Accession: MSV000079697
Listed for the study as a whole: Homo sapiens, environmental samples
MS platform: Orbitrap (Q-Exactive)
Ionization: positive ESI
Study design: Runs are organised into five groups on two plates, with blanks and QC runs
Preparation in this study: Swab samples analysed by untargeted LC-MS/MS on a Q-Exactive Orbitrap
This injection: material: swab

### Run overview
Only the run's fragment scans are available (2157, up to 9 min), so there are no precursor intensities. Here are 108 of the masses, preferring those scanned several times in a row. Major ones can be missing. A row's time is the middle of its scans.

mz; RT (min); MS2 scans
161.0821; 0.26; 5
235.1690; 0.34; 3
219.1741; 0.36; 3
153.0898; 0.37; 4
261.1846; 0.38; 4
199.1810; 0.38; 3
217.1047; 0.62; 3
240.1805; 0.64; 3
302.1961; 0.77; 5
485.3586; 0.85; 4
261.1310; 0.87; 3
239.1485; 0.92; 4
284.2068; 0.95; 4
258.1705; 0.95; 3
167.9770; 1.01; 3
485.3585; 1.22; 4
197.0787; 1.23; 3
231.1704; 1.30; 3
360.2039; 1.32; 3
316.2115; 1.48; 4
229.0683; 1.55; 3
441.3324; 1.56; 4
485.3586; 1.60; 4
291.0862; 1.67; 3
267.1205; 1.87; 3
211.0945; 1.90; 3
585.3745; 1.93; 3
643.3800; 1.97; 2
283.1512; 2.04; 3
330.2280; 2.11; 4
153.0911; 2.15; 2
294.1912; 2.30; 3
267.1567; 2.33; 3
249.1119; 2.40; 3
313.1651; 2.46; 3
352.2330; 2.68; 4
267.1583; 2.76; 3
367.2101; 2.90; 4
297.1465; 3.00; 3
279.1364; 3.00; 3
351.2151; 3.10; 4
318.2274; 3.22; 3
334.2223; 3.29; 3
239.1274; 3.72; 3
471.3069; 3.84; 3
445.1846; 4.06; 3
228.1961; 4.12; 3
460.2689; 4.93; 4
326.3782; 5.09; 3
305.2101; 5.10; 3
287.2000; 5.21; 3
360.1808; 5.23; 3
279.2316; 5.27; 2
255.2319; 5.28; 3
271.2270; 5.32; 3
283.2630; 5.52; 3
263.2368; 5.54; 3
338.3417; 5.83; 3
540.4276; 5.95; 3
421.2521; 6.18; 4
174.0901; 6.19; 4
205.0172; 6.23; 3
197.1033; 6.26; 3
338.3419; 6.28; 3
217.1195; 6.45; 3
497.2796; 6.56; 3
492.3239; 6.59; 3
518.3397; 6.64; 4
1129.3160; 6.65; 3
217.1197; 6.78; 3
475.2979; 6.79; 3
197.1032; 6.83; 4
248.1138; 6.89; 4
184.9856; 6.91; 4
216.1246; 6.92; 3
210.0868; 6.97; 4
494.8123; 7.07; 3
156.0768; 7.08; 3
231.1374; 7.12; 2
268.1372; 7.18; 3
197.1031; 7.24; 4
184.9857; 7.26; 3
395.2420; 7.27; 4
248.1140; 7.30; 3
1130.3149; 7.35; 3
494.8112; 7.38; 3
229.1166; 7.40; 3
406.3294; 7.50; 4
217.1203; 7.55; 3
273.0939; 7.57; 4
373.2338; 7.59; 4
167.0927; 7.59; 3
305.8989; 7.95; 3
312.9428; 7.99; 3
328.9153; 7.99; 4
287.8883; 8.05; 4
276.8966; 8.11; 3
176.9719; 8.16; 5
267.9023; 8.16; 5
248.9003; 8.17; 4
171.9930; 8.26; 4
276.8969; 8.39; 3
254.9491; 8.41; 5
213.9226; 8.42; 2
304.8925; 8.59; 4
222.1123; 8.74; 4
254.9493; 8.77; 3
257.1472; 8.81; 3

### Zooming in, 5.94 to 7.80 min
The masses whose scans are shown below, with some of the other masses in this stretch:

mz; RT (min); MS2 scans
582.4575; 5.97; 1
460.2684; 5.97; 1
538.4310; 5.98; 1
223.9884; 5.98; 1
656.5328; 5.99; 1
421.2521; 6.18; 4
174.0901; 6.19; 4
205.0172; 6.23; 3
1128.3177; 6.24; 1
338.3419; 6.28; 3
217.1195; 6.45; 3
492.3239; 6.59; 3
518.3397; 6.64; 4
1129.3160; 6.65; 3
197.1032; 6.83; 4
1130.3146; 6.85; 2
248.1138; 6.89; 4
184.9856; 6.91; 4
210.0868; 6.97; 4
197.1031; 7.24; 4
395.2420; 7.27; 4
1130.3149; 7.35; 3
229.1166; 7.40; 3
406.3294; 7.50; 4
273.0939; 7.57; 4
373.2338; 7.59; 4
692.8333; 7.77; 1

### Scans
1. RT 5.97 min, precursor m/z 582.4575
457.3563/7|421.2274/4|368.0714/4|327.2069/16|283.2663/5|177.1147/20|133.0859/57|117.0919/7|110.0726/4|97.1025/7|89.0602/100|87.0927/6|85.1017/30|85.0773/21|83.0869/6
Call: Tentatively CCCCCCCCCCCCCCCC(=O)OCCOCCOCCOCCOCCOCCOCCO or a related isomer (C30H60O9, [M+NH4]+). Class: Fatty Acyls. A better scan would help confirm this.

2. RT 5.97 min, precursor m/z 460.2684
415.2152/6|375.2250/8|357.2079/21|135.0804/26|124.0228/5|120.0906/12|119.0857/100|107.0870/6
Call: Best ion formula, uncertain: C26H38NO6+. A better scan would help confirm this.

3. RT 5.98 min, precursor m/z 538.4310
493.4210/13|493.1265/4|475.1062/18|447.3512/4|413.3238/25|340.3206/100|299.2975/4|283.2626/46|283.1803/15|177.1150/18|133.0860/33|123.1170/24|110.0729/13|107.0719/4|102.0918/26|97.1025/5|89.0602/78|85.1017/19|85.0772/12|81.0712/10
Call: Best ion formula, uncertain: C28H60NO8+. A better scan would help confirm this.

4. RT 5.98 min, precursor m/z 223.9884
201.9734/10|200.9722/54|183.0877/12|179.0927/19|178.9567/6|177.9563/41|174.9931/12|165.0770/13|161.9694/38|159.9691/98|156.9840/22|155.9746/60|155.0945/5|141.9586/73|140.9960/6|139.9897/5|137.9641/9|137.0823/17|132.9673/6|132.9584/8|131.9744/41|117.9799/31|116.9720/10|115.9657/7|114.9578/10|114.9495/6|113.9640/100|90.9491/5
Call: Likely inorganic or metal-containing ion.

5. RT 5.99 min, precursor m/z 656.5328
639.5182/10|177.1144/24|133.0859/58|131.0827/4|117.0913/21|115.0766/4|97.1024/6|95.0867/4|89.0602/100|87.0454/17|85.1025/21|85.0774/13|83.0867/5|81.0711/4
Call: Best ion formula, uncertain: C34H74NO10+. Class: Organooxygen compounds. A better scan would help confirm this.

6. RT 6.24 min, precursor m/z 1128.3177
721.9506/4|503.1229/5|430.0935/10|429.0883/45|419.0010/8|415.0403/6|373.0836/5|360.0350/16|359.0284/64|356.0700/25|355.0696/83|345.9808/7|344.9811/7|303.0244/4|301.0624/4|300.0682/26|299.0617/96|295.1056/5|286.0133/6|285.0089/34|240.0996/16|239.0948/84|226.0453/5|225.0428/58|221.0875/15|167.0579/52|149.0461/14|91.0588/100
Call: Likely siloxane background ion.

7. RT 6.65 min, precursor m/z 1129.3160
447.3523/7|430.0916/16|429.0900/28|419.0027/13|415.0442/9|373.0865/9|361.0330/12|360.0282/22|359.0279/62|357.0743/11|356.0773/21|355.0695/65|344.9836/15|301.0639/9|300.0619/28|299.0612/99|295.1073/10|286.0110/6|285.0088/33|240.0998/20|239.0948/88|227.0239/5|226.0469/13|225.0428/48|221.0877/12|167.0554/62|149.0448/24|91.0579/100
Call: Likely siloxane background ion.

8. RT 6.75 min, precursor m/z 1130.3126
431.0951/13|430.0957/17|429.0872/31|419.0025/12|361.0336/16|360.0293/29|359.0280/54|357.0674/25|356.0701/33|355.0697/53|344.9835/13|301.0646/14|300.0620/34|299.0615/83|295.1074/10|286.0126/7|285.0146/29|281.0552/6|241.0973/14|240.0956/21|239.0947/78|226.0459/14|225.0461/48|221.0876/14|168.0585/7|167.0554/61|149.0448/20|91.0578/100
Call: Likely siloxane background ion.

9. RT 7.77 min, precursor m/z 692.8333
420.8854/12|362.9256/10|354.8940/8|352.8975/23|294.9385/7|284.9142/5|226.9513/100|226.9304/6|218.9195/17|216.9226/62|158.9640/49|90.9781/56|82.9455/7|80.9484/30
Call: Likely inorganic or metal-containing ion.

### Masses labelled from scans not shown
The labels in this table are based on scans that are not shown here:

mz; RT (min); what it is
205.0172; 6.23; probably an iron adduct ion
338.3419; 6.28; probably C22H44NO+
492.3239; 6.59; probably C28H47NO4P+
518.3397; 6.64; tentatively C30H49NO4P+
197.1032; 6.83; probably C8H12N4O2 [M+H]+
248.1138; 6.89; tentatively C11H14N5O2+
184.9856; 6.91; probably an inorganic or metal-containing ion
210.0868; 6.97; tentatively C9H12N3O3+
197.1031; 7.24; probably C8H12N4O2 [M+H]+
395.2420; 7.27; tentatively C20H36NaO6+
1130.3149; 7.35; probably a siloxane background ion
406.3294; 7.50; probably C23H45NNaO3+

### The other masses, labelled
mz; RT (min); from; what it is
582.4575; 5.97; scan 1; tentatively CCCCCCCCCCCCCCCC(=O)OCCOCCOCCOCCOCCOCCOCCO or an isomer, C30H60O9 [M+NH4]+, usually a lab contaminant
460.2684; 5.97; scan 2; tentatively C26H38NO6+
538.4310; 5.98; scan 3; tentatively C28H60NO8+
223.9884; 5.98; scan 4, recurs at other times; probably an inorganic or metal-containing ion (perhaps background, or a peak's tail)
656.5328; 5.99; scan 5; tentatively C34H74NO10+
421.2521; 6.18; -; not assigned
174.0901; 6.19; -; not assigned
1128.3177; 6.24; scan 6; probably a siloxane background ion
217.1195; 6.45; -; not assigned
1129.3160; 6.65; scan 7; probably a siloxane background ion
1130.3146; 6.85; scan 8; probably a siloxane background ion
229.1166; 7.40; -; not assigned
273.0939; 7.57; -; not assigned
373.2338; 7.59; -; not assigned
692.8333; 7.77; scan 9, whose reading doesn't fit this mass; not assigned